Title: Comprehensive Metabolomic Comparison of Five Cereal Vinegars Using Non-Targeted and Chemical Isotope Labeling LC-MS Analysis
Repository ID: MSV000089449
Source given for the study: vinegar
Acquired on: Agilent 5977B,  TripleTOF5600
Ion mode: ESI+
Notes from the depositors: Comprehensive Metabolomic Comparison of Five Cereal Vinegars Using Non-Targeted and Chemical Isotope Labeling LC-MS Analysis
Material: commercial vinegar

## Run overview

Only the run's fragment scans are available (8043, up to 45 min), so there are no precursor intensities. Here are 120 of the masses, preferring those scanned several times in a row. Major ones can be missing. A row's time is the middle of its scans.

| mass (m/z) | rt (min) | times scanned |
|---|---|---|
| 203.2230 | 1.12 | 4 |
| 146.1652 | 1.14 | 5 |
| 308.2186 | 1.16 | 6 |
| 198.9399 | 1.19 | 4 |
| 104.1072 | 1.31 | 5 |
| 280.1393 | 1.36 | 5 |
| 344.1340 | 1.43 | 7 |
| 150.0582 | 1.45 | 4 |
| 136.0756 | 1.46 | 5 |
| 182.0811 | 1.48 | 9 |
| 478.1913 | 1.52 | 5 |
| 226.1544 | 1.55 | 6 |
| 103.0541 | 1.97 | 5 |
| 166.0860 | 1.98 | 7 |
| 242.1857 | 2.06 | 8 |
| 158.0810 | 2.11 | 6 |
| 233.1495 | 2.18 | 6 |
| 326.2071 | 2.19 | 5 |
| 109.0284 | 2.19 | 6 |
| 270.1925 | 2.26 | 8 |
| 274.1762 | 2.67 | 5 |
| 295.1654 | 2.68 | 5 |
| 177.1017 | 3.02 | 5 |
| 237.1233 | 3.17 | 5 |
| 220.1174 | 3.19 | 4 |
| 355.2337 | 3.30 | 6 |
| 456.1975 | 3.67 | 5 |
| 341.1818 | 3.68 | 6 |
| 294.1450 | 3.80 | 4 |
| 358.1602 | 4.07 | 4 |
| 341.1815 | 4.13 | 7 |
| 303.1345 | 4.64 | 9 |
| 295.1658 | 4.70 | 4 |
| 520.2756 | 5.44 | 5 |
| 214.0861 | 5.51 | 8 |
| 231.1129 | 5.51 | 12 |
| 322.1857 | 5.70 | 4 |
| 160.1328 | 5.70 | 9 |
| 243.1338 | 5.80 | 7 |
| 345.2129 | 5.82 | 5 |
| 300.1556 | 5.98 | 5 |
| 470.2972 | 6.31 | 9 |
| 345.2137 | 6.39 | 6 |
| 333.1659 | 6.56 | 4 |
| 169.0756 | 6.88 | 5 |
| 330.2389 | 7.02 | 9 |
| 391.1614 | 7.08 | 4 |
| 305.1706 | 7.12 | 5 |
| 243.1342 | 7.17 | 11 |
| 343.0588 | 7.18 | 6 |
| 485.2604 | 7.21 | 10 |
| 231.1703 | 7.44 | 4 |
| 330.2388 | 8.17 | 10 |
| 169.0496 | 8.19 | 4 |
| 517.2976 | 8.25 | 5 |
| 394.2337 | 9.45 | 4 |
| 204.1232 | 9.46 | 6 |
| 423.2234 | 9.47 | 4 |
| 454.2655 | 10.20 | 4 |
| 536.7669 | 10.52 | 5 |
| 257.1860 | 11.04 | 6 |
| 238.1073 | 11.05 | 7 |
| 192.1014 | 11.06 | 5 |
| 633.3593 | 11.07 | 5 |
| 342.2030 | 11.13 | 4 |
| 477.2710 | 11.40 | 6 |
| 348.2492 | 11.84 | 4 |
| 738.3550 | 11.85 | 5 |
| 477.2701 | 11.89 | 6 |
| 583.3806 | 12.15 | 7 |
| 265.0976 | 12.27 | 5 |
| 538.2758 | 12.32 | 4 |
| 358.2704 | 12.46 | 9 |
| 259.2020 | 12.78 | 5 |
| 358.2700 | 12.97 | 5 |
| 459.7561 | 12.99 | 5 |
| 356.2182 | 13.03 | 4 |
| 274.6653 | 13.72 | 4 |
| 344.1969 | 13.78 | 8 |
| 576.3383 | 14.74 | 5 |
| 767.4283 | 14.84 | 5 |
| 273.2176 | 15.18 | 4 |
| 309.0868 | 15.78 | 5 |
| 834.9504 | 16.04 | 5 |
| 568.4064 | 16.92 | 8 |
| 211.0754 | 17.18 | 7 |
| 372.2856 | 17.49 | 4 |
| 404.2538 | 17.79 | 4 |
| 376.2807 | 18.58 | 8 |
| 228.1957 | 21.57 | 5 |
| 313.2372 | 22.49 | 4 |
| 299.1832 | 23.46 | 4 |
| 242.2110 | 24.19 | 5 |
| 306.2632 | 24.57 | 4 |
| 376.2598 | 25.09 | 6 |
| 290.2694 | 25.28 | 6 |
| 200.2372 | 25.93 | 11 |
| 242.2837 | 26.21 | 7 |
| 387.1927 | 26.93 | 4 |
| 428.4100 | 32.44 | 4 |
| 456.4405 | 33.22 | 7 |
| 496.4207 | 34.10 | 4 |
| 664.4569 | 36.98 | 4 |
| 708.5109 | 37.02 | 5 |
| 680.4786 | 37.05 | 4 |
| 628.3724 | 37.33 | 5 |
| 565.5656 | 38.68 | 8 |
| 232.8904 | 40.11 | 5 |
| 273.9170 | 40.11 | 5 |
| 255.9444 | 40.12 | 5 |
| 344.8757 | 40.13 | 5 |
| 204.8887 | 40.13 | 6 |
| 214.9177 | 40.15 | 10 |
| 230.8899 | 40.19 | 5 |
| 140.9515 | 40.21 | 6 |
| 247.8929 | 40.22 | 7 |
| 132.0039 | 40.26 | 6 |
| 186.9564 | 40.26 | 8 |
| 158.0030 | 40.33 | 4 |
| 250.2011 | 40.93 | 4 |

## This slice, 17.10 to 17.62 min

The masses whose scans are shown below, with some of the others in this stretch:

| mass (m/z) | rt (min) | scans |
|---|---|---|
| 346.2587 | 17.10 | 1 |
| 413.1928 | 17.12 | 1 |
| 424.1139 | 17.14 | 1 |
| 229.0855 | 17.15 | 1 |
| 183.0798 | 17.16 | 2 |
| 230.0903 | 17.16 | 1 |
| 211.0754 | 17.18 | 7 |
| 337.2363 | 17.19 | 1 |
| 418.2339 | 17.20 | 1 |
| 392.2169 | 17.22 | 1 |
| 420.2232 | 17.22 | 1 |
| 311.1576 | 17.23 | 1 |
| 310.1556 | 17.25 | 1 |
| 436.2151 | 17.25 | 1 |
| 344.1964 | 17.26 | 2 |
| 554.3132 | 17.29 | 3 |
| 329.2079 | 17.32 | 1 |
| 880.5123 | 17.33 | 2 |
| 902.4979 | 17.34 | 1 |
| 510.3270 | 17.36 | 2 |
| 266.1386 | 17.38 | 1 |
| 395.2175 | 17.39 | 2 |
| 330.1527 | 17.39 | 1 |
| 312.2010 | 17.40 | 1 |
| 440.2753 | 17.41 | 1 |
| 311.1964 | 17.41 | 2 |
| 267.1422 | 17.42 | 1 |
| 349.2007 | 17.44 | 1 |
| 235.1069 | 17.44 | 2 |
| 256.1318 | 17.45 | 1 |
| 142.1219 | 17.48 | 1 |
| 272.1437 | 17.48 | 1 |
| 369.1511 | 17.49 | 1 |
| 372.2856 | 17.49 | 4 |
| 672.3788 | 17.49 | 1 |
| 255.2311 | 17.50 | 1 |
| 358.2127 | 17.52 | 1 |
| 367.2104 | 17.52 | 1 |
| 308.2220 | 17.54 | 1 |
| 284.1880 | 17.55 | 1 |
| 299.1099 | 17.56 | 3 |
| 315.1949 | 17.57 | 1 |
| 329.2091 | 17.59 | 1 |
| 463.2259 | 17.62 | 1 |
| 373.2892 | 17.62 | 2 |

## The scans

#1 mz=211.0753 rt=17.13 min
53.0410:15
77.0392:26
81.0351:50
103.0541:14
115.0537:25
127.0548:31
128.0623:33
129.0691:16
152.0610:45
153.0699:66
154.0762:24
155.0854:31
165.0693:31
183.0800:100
Ion formula C14H11O2+; adduct and structure open. Estimated probability 1.00.
Peaks:
- 77.0392 C6H5+
- 103.0541 C8H7+
- 115.0537 C9H7+ loss of C5H4O2
- 127.0548 C10H7+ loss of C4H4O2
- 128.0623 C10H8+•
- 129.0691 C10H9+ loss of C4H2O2
- 153.0699 C12H9+ loss of C2H2O2
- 155.0854 C12H11+ loss of C2O2
- 165.0693 C13H9+ loss of CH2O2
- 183.0800 C13H11O+ loss of CO

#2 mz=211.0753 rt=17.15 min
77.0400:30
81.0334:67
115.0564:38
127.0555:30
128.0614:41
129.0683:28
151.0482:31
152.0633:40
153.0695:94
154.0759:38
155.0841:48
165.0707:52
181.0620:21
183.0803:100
Ion C14H11O2+, likely [M+H]+ of C14H10O2; structure open. This scan alone may not settle the call. Estimated probability 0.77.
Peaks:
- 81.0334 C5H5O+
- 128.0614 C10H8+•
- 152.0633 C12H8+•
- 153.0695 C12H9+ loss of C2H2O2
- 165.0707 C13H9+ loss of CH2O2
- 183.0803 C13H11O+ loss of CO

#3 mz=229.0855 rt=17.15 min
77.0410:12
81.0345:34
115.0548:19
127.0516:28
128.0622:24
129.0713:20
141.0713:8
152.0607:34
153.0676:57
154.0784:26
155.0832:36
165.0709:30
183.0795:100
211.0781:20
Ion formula C14H13O3+; adduct and structure open. Another ion of the same compound would help confirm this.

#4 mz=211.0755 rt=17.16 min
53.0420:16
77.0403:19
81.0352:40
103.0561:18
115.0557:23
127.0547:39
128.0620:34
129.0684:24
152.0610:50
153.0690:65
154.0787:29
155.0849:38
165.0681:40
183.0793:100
Ion formula C14H11O2+; adduct and structure open. This scan alone may not settle the call.

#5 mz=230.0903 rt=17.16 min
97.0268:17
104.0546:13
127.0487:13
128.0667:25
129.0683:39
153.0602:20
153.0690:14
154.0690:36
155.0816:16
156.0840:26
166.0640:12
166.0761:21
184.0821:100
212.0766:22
Best ion formula, uncertain: C14H13O3+. The selected precursor is its M+1 isotope peak.

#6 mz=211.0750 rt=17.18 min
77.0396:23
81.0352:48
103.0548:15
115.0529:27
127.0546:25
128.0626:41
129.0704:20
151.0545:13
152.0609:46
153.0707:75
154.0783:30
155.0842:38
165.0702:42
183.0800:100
Ion formula C14H11O2+; adduct and structure open. Estimated probability 1.00.
Peaks:
- 77.0396 C6H5+
- 103.0548 C8H7+
- 127.0546 C10H7+ loss of C4H4O2
- 128.0626 C10H8+•
- 129.0704 C10H9+ loss of C4H2O2
- 151.0545 C12H7+ loss of C2H4O2
- 153.0707 C12H9+ loss of C2H2O2
- 154.0783 C12H10+•
- 165.0702 C13H9+ loss of CH2O2
- 183.0800 C13H11O+ loss of CO

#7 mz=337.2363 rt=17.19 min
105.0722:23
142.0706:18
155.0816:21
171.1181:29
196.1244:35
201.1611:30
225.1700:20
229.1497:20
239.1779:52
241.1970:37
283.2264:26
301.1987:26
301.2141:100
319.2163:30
Best ion formula, uncertain: C20H33O4+.

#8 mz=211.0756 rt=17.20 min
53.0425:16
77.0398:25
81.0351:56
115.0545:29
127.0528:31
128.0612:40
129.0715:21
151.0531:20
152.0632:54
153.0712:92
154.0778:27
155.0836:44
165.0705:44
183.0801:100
Ion formula C14H11O2+; adduct and structure open. This scan alone may not settle the call.

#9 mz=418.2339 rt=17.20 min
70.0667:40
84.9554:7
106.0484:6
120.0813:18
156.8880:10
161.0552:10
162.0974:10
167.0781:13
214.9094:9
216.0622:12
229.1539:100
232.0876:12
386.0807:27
Best ion formula, uncertain: C22H32N3O5+. Estimated probability 0.57.
Peaks:
- 120.0813 C8H10N+
- 161.0552 C5H9N2O4+
- 216.0622 C7H10N3O5+
- 229.1539 C11H21N2O3+
Candidates for C22H31N3O5 [M+H]+, with the chance of each:
- CC(=O)NC(Cc1ccccc1)C(=O)N1CCCC1C(=O)NC(CC(C)C)C(=O)O (in silico) 0.09
- CCC(C)C(NC(=O)C1CCCN1C(=O)C(Cc1ccccc1)NC(C)=O)C(=O)O (in silico) 0.03
- not listed 0.88

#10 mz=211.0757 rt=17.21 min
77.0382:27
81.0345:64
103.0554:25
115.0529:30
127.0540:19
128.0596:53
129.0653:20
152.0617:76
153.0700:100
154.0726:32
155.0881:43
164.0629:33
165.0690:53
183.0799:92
Ion C14H11O2+, likely [M+H]+ of C14H10O2; structure open. This scan alone may not settle the call. Estimated probability 0.77.
Peaks:
- 77.0382 C6H5+
- 81.0345 C5H5O+
- 103.0554 C8H7+
- 127.0540 C10H7+ loss of C4H4O2
- 152.0617 C12H8+•
- 153.0700 C12H9+ loss of C2H2O2
- 164.0629 C13H8+•
- 183.0799 C13H11O+ loss of CO

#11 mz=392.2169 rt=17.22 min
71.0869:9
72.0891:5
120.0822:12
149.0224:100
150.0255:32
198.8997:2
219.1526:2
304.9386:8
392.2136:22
Best ion formula, uncertain: C23H31NNaO3+. This scan alone may not settle the call.

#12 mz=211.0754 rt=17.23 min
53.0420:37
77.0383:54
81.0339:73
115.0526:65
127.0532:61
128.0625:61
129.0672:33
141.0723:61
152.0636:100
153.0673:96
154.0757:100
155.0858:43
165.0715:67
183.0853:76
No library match. No confident formula. Neutral losses: CH2O2 to 165.0715. Low-mass fragments fit 155.0858 C12H11+, 81.0339 C5H5O+, 77.0383 C6H5+.

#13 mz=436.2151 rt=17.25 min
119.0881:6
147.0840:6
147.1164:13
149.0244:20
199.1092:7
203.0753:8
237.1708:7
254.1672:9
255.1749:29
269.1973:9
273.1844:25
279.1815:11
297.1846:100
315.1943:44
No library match. No confident formula. Low-mass fragments fit 147.1164 C11H15+.

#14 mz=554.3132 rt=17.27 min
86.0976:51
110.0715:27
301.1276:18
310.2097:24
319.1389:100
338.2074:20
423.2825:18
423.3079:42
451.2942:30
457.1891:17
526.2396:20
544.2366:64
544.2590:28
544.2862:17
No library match. No confident formula. Low-mass fragments fit 110.0715 C5H8N3+. Often a marker: 110.0715 (histidine immonium); isomers are possible.

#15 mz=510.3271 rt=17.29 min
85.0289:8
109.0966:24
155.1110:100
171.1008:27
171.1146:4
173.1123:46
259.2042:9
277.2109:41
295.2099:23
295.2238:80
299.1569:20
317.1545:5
Best ion formula, uncertain: C24H48NO10+. This spectrum alone may not be enough to confirm it. Some main peaks are unassigned, so the spectrum may be mixed.

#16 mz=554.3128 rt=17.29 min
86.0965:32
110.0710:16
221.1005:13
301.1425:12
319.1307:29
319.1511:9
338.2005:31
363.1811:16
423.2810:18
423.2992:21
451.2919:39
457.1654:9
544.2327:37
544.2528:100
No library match. No confident formula. Low-mass fragments fit 110.0710 C5H8N3+, 86.0965 C5H12N+. Often a marker: 110.0710 (histidine immonium), 86.0965 (leucine or isoleucine immonium); isomers are possible.

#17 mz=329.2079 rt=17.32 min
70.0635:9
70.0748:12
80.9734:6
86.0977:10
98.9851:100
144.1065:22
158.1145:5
Best ion formula, uncertain: C16H29N2O5+. Another ion of the same compound would help confirm this. Some main peaks are unassigned, so the spectrum may be mixed.

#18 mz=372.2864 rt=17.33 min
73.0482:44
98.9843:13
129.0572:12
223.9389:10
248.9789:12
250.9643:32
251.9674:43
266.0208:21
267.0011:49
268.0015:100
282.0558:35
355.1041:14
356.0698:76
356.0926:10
Best ion formula, uncertain: C19H38N3O4+. Some main peaks are unassigned, so the spectrum may be mixed.

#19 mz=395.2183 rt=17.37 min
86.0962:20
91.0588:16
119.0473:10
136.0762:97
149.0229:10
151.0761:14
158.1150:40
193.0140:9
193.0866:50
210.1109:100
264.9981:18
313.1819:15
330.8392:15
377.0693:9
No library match. No confident formula. Low-mass fragments fit 151.0761 C9H11O2+, 136.0762 C8H10NO+, 86.0962 C5H12N+. Often a marker: 136.0762 (tyrosine immonium), 86.0962 (leucine or isoleucine immonium); isomers are possible.

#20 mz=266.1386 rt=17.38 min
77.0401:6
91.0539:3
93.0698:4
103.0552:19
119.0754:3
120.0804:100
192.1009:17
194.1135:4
Ion formula C14H20NO4+; adduct and structure open. Estimated probability 0.95.
Peaks:
- 93.0698 C7H9+
- 103.0552 C8H7+
- 120.0804 C8H10N+

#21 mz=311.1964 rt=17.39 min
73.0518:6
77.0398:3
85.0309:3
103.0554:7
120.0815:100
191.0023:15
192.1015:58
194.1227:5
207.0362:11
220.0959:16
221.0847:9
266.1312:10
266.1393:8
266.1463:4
Ion C16H27N2O4+, likely [M+NH4]+ of C16H23NO4; structure open. Estimated probability 0.72.
Peaks:
- 103.0554 C8H7+
- 120.0815 C8H10N+
- 192.1015 C11H14NO2+
- 266.1393 C14H20NO4+ loss of C2H7N
Candidates for C16H23NO4 [M+NH4]+, with the chance of each:
- CC(O)C(=O)NC(Cc1ccccc1)C(=O)OC(C)(C)C 0.24
- not listed 0.76

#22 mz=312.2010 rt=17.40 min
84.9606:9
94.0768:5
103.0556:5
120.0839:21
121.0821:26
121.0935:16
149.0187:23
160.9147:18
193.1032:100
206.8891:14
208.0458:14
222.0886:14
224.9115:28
Best ion formula, uncertain: C16H27N2O4+. The selected precursor is its M+1 isotope peak.

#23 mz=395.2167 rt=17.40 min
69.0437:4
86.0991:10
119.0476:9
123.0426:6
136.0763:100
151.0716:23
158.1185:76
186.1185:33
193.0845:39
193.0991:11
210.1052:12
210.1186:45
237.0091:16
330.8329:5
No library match. No confident formula. Low-mass fragments fit 158.1185 C8H16NO2+, 136.0763 C8H10NO+. Often a marker: 136.0763 (tyrosine immonium); isomers are possible.

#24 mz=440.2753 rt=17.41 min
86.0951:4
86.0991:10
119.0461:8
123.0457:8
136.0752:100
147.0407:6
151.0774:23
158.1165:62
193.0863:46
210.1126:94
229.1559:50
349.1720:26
Best ion formula, uncertain: C22H38N3O6+. Estimated probability 0.81. Class: Carboxylic acids and derivatives.
Peaks:
- 119.0461 C3H7N2O3+
- 136.0752 C8H10NO+
- 147.0407 C4H7N2O4+
- 193.0863 C11H13O3+
- 210.1126 C11H16NO3+
- 229.1559 C11H21N2O3+
Candidates for C22H34N2O6 [M+NH4]+, with the chance of each:
- CCOC(=O)C(Cc1ccc(O)cc1)NC(=O)C(CC(C)C)NC(=O)OC(C)(C)C 0.16
- not listed 0.84

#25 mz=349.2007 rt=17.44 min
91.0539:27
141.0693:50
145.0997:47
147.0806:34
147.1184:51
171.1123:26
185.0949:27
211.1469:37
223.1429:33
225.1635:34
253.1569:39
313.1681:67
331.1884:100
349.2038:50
Ion C20H29O5+, likely [M+H]+ of C20H28O5; structure open.

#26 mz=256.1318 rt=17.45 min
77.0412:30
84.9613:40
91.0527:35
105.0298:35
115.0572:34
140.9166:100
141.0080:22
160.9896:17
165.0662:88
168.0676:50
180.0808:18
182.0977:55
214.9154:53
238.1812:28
Ion formula C16H18NO2+; adduct and structure open. This scan alone may not settle the call. Some main peaks are unassigned, so the spectrum may be mixed.

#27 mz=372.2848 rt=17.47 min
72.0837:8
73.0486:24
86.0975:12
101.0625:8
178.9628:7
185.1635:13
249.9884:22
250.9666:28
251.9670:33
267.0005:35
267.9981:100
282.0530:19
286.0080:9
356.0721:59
Best ion formula, uncertain: C19H38N3O4+. Some main peaks are unassigned, so the spectrum may be mixed.

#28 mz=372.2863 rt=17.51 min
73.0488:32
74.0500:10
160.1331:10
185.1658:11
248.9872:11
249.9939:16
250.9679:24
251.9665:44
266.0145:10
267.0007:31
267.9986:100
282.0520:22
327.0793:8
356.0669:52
Best ion formula, uncertain: C19H38N3O4+. Some main peaks are unassigned, so the spectrum may be mixed.

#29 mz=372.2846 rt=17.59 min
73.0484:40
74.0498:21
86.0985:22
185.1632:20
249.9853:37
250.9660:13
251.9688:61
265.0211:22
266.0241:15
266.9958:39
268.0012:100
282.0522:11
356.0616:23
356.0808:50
Ion formula C19H38N3O4+; adduct and structure open. This scan alone may not settle the call. Some main peaks are unassigned, so the spectrum may be mixed.

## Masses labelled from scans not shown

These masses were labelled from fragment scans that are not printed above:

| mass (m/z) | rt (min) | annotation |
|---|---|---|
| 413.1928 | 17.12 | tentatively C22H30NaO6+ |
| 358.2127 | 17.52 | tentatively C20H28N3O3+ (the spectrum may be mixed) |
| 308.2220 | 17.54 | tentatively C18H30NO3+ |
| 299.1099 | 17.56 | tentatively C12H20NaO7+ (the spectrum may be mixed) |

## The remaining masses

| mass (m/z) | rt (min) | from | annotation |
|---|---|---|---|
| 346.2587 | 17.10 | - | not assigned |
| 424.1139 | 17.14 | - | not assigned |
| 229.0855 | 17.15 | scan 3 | probably C14H13O3+ |
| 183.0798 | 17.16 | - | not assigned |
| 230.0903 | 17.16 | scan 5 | perhaps an isotope peak of C14H13O3+ |
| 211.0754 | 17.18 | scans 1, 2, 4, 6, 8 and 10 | probably C14H10O2 [M+H]+ |
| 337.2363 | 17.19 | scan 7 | tentatively C20H33O4+ |
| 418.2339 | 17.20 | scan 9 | tentatively C22H32N3O5+ |
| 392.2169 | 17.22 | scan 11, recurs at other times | tentatively C23H31NNaO3+ (perhaps background, or a peak's tail) |
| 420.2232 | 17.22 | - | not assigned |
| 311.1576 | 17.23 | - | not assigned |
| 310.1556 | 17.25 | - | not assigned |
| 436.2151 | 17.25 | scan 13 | not assigned |
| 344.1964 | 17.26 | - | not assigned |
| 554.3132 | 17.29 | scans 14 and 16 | not assigned |
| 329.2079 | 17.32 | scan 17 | tentatively C16H29N2O5+ (the spectrum may be mixed) |
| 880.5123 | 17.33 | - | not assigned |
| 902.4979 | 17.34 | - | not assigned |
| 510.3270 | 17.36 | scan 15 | tentatively C24H48NO10+ (the spectrum may be mixed) |
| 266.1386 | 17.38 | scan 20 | C14H20NO4+ |
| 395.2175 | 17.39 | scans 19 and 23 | not assigned |
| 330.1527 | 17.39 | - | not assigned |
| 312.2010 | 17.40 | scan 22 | perhaps an isotope peak of C16H27N2O4+ |
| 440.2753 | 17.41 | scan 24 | tentatively C22H38N3O6+ |
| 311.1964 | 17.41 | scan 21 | probably C16H23NO4 [M+NH4]+ |
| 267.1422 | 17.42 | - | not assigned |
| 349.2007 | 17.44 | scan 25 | probably C20H28O5 [M+H]+ |
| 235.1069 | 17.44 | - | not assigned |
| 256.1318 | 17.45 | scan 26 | probably C16H18NO2+ (the spectrum may be mixed) |
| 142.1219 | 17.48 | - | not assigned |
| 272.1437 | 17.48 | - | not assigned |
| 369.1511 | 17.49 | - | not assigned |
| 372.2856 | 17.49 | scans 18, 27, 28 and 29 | tentatively C19H38N3O4+ (the spectrum may be mixed) |
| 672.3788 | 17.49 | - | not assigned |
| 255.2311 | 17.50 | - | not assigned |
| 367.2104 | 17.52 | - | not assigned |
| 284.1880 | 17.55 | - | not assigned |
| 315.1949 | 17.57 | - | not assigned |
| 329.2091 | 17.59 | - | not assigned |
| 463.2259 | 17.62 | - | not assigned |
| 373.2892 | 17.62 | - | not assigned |